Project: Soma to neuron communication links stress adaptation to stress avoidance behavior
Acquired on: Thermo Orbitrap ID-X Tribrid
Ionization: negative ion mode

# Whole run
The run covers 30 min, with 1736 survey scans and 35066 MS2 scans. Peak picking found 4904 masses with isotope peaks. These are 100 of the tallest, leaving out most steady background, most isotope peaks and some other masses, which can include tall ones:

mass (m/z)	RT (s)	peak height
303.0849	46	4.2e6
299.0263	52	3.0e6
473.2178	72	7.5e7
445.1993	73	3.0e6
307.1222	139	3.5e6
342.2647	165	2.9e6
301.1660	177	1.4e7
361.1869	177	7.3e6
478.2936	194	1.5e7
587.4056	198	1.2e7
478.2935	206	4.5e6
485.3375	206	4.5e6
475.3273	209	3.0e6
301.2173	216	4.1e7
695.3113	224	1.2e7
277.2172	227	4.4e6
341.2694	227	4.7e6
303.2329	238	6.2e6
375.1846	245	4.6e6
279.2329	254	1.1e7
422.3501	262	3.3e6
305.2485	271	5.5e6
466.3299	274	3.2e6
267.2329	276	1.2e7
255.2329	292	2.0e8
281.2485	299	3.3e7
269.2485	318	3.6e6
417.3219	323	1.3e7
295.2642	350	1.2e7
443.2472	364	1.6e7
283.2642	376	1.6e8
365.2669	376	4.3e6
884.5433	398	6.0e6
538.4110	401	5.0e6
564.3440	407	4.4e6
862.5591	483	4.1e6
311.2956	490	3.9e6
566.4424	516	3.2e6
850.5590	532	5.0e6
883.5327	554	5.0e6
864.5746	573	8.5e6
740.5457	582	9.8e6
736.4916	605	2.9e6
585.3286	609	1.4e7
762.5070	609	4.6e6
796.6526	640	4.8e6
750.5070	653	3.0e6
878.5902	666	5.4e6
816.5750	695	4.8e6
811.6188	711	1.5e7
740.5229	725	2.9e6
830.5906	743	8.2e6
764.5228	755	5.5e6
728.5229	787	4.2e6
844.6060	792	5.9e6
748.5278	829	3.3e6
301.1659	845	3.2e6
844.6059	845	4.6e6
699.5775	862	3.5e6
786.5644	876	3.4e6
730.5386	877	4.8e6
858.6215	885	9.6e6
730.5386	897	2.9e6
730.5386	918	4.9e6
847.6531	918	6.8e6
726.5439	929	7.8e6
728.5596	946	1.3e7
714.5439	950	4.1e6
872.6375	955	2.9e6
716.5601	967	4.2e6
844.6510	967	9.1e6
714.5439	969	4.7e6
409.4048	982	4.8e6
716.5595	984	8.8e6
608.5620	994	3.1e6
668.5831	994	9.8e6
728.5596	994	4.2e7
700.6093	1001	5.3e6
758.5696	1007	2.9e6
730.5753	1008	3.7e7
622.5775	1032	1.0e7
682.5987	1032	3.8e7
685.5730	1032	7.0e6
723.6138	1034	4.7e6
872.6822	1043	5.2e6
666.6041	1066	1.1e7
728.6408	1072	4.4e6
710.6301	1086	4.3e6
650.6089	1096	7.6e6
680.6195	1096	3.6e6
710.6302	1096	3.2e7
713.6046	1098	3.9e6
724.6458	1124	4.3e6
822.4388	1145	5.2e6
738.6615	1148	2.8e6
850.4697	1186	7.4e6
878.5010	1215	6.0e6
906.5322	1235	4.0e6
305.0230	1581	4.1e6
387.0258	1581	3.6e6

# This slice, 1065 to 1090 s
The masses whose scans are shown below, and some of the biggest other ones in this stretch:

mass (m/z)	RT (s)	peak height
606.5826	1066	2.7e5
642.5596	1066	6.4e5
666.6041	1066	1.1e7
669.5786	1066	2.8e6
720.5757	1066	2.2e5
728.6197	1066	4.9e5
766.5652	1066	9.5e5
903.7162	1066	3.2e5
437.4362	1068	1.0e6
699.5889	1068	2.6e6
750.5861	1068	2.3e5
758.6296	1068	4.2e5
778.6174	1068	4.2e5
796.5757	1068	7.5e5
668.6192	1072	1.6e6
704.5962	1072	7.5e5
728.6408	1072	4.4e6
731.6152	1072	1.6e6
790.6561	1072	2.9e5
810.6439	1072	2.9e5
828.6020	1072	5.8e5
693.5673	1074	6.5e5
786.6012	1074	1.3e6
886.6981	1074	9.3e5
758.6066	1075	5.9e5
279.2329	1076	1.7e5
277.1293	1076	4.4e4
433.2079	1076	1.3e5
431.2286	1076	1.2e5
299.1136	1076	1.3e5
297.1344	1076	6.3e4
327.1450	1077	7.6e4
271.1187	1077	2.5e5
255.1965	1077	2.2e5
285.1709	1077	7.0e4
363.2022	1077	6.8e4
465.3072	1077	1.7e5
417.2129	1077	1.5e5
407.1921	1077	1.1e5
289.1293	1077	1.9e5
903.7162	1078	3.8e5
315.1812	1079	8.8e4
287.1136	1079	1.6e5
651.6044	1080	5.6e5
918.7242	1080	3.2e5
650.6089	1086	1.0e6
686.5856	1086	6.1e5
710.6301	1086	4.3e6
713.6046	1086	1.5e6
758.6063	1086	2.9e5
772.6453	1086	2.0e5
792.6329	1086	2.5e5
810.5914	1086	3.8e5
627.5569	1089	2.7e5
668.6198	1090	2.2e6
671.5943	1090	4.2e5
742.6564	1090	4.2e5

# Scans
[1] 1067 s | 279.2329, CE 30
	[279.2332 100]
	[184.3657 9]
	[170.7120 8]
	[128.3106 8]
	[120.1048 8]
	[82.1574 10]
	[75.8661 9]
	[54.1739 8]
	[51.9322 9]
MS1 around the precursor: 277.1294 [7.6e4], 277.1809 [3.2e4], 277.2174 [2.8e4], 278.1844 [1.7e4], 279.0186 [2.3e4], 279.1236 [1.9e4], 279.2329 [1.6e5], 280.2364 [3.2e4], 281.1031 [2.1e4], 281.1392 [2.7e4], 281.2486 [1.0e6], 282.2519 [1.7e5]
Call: Ion formula C18H31O2-; adduct and structure open. Possibly formed in the source.

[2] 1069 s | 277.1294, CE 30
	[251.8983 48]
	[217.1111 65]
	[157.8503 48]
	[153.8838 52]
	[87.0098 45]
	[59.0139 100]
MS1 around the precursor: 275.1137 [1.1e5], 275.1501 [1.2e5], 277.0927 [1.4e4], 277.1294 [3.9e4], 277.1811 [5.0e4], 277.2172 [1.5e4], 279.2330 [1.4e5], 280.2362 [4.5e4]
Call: Ion formula C12H21O7-; adduct and structure open. Another ion of the same compound would help confirm this. The spectrum may be mixed.

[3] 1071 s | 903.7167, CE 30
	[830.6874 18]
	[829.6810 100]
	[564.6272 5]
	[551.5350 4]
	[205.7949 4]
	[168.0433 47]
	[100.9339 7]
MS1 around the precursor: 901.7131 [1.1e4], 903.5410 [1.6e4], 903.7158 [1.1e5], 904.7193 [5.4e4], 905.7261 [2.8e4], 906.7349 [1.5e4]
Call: A weak lead: SM 43:1;O3, C48H97N2O7P, [M+CH3COO]-.
Annotated peaks: m/z 829.6810 C47H94N2O7P- (C3H6O2 lost); m/z 168.0433 C4H11NO4P-

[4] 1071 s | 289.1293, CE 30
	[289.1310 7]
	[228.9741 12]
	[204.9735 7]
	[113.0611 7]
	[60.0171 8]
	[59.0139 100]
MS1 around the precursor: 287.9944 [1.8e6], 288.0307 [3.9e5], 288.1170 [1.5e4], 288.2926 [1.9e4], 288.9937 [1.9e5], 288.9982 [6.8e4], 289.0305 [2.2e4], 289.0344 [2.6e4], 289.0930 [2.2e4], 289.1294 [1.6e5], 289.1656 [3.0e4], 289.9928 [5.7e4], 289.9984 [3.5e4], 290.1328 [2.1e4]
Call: Tentative composition C13H21O7-. A better scan would help confirm this. The spectrum may be mixed.
Annotated peaks: m/z 289.1310 precursor; m/z 113.0611 C6H9O2-; m/z 59.0139 C2H3O2-

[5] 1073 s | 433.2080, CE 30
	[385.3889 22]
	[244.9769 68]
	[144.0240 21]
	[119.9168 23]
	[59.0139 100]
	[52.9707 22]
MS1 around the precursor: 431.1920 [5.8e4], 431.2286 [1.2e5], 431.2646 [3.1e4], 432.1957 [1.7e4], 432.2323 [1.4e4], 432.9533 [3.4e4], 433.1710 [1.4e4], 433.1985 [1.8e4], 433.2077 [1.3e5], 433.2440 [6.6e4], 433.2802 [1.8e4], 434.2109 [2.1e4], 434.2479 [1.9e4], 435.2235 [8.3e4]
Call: Tentative composition C20H33O10-. A better scan would help confirm this. Much of the strong signal is not assigned to this ion. The spectrum may be mixed.

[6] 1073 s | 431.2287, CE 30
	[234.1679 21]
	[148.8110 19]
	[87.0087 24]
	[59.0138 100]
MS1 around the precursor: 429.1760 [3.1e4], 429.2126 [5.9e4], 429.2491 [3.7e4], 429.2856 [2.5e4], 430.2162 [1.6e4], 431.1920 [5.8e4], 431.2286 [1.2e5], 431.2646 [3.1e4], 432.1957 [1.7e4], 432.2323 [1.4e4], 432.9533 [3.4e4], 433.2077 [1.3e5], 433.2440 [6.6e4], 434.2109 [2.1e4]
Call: Ion formula C21H35O9-; adduct and structure open. A better scan would help confirm this.
Annotated peaks: m/z 87.0087 C3H3O3-; m/z 59.0138 C2H3O2-

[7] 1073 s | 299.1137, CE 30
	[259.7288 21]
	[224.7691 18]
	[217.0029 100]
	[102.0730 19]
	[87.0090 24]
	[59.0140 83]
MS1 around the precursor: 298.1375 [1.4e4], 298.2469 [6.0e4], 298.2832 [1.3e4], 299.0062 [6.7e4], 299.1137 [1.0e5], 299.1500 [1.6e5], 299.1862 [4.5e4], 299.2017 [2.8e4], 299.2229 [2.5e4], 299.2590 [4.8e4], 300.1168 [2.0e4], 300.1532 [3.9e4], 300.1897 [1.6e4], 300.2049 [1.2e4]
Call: Tentative composition C14H19O7-. A better scan would help confirm this. The spectrum may be mixed.

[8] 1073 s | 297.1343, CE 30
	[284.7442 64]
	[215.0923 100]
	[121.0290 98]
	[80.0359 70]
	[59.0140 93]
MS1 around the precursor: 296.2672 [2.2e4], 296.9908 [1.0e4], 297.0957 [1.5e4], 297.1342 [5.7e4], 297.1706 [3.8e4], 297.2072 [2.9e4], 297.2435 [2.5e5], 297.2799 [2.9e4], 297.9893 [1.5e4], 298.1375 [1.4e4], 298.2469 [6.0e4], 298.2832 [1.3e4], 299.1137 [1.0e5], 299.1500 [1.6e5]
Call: Tentative composition C15H21O6-. The spectrum may be mixed.
Annotated peaks: m/z 215.0923 C10H15O5- (C5H6O lost); m/z 121.0290 C7H5O2-; m/z 59.0140 C2H3O2-

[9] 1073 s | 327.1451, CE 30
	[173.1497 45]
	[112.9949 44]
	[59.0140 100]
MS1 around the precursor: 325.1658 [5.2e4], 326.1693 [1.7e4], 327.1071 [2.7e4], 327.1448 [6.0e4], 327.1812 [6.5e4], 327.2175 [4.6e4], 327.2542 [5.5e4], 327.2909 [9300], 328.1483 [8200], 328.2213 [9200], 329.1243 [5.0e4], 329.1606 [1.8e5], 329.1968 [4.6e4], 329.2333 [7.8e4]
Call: Tentative composition C16H23O7-. A better scan would help confirm this. The spectrum may be mixed.
Annotated peaks: m/z 59.0140 C2H3O2-

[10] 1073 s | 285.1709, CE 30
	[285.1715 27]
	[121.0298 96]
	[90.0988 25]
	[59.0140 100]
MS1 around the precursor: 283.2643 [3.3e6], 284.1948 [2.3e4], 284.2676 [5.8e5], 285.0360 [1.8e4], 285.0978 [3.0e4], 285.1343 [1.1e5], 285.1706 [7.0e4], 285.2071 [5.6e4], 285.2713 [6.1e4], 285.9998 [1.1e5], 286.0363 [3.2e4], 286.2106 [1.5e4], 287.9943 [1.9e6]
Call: Ion formula C15H25O5-; adduct and structure open. A better scan would help confirm this. The spectrum may be mixed.
Annotated peaks: m/z 285.1715 precursor; m/z 121.0298 C7H5O2-; m/z 59.0140 C2H3O2-

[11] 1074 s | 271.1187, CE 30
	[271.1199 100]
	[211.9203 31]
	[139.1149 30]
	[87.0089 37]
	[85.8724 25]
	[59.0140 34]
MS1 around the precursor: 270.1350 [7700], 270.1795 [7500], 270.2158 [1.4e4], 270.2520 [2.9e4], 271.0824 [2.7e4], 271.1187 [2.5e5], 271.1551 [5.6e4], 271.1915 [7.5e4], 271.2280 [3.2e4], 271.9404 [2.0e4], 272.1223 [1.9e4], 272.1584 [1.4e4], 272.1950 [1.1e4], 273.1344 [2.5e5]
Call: Ion formula C13H19O6-; adduct and structure open. A better scan would help confirm this.

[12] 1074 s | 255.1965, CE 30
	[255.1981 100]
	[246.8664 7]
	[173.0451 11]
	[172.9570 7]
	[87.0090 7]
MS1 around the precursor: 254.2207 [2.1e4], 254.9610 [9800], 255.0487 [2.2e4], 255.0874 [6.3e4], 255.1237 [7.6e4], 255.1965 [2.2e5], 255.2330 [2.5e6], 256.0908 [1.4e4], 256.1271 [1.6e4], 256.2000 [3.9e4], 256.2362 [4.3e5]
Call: Tentative composition C15H27O3-. The spectrum may be mixed.

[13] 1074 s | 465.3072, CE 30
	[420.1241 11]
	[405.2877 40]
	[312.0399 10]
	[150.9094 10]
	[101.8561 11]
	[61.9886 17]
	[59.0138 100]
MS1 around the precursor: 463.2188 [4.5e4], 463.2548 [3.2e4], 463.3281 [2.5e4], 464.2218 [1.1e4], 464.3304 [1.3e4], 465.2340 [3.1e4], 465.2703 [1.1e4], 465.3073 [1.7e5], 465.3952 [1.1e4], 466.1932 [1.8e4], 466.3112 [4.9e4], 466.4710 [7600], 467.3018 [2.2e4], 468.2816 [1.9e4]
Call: Losses from the precursor: C2H4O2 to 405.2877. Ranked ion formulas (unconfirmed): C24H41N4O5- 0.48.

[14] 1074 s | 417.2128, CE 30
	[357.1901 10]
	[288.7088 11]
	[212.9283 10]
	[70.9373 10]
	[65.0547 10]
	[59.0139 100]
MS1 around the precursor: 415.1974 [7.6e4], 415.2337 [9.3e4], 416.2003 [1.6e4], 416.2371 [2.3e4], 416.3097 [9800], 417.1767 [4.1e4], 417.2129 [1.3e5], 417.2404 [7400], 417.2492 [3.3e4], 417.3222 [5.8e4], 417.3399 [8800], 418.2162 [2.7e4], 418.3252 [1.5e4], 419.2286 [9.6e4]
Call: Tentative composition C20H33O9-. The spectrum may be mixed.
Annotated peaks: m/z 59.0139 C2H3O2-

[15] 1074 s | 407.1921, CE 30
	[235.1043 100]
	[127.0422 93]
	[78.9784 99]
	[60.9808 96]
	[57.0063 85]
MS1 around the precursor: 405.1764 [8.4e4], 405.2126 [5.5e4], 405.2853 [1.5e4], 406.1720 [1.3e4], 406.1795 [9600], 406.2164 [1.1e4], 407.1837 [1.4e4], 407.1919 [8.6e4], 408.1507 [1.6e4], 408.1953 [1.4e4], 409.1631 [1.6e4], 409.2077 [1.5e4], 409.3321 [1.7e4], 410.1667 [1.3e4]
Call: Tentative composition C18H31O10-. A better scan would help confirm this. Much of the strong signal is not assigned to this ion.

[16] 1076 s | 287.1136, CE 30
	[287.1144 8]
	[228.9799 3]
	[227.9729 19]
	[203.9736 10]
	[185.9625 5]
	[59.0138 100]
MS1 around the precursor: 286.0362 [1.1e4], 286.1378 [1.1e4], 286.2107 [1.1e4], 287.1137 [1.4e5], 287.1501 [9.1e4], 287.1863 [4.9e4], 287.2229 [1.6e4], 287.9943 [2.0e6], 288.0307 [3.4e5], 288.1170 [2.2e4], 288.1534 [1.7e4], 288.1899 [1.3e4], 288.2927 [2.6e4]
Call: Ion formula C13H19O7-; adduct and structure open. Possibly formed in the source.
Annotated peaks: m/z 287.1144 precursor; m/z 59.0138 C2H3O2-

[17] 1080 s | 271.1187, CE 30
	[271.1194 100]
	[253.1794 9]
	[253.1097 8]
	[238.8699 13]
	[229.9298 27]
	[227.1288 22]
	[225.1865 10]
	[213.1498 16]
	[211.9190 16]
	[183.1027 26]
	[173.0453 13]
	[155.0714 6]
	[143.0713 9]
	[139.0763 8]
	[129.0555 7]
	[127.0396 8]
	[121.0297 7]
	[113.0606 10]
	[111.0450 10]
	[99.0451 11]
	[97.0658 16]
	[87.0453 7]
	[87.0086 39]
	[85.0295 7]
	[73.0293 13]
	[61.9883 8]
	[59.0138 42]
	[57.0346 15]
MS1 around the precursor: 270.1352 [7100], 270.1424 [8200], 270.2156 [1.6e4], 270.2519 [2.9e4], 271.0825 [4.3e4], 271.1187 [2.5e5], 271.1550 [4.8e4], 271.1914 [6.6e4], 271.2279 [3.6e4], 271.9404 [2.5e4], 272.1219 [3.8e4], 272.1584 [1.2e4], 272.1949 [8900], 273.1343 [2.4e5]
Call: Ion formula C13H19O6-; adduct and structure open.
Annotated peaks: m/z 271.1194 precursor; m/z 227.1288 C12H19O4- (CO2 lost); m/z 183.1027 C10H15O3- (C3H4O3 lost); m/z 173.0453 C7H9O5- (C6H10O lost); m/z 155.0714 C8H11O3-; m/z 143.0713 C7H11O3-; m/z 139.0763 C8H11O2-; m/z 129.0555 C6H9O3-; m/z 127.0396 C6H7O3-; m/z 121.0297 C7H5O2-; m/z 113.0606 C6H9O2-; m/z 111.0450 C6H7O2-; m/z 99.0451 C5H7O2-; m/z 97.0658 C6H9O-; m/z 87.0453 C4H7O2-; m/z 87.0086 C3H3O3-; m/z 85.0295 C4H5O2-; m/z 73.0293 C3H5O2-; m/z 59.0138 C2H3O2-; m/z 57.0346 C3H5O-

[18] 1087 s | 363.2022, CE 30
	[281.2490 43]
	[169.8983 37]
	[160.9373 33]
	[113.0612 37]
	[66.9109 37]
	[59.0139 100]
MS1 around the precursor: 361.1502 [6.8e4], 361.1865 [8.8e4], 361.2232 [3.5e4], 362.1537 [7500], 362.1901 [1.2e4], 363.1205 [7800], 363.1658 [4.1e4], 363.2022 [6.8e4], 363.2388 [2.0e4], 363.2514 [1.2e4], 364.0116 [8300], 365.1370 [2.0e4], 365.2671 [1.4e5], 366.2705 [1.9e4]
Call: Tentative composition C17H31O8-. A better scan would help confirm this. Much of the strong signal is not assigned to this ion. The spectrum may be mixed.

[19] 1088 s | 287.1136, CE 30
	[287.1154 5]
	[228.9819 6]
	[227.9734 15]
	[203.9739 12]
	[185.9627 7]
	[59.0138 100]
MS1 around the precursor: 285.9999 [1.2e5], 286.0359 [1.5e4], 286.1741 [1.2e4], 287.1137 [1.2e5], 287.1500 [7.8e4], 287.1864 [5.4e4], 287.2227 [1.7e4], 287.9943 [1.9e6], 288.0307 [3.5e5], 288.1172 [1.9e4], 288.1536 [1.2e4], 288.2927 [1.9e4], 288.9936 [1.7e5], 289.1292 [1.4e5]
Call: Tentative composition C13H19O7-. Another ion of the same compound would help confirm this. The spectrum may be mixed.
Annotated peaks: m/z 287.1154 precursor; m/z 59.0138 C2H3O2-

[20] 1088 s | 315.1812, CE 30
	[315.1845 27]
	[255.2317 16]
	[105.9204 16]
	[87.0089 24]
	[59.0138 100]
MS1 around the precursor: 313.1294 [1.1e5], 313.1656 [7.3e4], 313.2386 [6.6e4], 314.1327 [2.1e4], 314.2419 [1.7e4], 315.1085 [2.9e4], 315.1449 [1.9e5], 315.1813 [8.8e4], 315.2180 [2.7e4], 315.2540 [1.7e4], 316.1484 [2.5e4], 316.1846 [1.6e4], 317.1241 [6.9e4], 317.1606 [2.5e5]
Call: Tentative composition C16H27O6-. The spectrum may be mixed.
Annotated peaks: m/z 315.1845 precursor; m/z 87.0089 C3H3O3-; m/z 59.0138 C2H3O2-

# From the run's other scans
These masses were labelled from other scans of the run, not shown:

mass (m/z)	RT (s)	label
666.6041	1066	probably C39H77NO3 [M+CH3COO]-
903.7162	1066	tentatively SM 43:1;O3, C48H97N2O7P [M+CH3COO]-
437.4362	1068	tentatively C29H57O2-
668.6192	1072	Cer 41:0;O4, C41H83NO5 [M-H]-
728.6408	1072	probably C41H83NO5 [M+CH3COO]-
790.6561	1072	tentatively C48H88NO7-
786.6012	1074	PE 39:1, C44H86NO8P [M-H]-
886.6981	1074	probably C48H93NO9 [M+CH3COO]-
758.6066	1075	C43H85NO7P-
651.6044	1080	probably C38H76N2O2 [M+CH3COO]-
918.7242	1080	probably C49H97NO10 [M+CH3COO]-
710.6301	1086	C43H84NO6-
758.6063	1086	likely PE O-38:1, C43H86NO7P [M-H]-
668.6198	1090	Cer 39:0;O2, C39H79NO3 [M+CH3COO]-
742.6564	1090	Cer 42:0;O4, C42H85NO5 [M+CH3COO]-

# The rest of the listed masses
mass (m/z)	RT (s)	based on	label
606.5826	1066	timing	probably [M-H]- of the molecule that gives 666.6041 (C39H77NO3)
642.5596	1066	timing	probably [M+Cl]- of the molecule that gives 666.6041 (C39H77NO3)
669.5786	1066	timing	probably [M+NO3]- of the molecule that gives 666.6041 (C39H77NO3)
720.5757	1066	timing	probably [M+CF3COO]- of the molecule that gives 666.6041 (C39H77NO3)
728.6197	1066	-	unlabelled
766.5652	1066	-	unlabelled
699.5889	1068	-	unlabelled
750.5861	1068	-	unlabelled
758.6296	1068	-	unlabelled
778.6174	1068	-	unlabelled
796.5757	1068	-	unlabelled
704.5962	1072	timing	probably [M+Cl]- of the molecule that gives 668.6192 (Cer 41:0;O4)
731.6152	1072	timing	probably [M+NO3]- of the molecule that gives 668.6192 (Cer 41:0;O4)
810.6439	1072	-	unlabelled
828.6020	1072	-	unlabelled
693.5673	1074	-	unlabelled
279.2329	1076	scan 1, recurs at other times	probably C18H31O2- (perhaps background, or a peak's tail)
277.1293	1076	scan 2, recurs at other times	probably C12H21O7- (the spectrum may be mixed) (perhaps background, or a peak's tail)
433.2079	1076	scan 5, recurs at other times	tentatively C20H33O10- (the spectrum may be mixed) (perhaps background, or a peak's tail)
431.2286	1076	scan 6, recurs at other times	probably C21H35O9- (perhaps background, or a peak's tail)
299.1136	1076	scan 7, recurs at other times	tentatively C14H19O7- (the spectrum may be mixed) (perhaps background, or a peak's tail)
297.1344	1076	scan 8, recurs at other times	tentatively C15H21O6- (the spectrum may be mixed) (perhaps background, or a peak's tail)
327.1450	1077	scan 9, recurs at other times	tentatively C16H23O7- (the spectrum may be mixed) (perhaps background, or a peak's tail)
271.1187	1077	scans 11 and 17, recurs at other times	probably C13H19O6- (perhaps background, or a peak's tail)
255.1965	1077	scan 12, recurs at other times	tentatively C15H27O3- (the spectrum may be mixed) (perhaps background, or a peak's tail)
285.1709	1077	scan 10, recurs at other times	probably C15H25O5- (the spectrum may be mixed) (perhaps background, or a peak's tail)
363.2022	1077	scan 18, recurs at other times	tentatively C17H31O8- (the spectrum may be mixed) (perhaps background, or a peak's tail)
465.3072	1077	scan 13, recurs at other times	unlabelled (perhaps background, or a peak's tail)
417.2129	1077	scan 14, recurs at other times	tentatively C20H33O9- (the spectrum may be mixed) (perhaps background, or a peak's tail)
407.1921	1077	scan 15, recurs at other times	tentatively C18H31O10- (the spectrum may be mixed) (perhaps background, or a peak's tail)
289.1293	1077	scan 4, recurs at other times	tentatively C13H21O7- (the spectrum may be mixed) (perhaps background, or a peak's tail)
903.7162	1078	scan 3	tentatively SM 43:1;O3, C48H97N2O7P [M+CH3COO]-
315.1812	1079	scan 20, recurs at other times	tentatively C16H27O6- (the spectrum may be mixed) (perhaps background, or a peak's tail)
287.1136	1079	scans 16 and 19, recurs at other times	probably C13H19O7- (perhaps background, or a peak's tail)
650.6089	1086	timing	probably [M-H]- of the molecule that gives 710.6301 (C41H81NO4)
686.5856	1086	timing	probably [M+Cl]- of the molecule that gives 710.6301 (C41H81NO4)
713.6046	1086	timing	probably [M+NO3]- of the molecule that gives 710.6301 (C41H81NO4)
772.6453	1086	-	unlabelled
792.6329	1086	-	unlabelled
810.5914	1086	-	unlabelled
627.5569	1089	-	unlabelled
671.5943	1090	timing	probably [M+NO3]- of the molecule that gives 668.6198 (Cer 39:0;O2)

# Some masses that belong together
- At 1066 s, 5 masses probably come from one molecule, C39H77NO3: 666.6041 [M+CH3COO]-, 606.5826 [M-H]-, 642.5596 [M+Cl]-, 669.5786 [M+NO3]- and 720.5757 [M+CF3COO]-.
- At 1072 s, 3 masses probably come from one molecule, Cer 41:0;O4 (C41H83NO5): 668.6192 [M-H]-, 704.5962 [M+Cl]- and 731.6152 [M+NO3]-.
- At 1086 s, 4 masses probably come from one molecule, C41H81NO4: 710.6301 [M+CH3COO]-, 650.6089 [M-H]-, 686.5856 [M+Cl]- and 713.6046 [M+NO3]-.
- At 1090 s, 2 masses probably come from one molecule, Cer 39:0;O2 (C39H79NO3): 668.6198 [M+CH3COO]- and 671.5943 [M+NO3]-.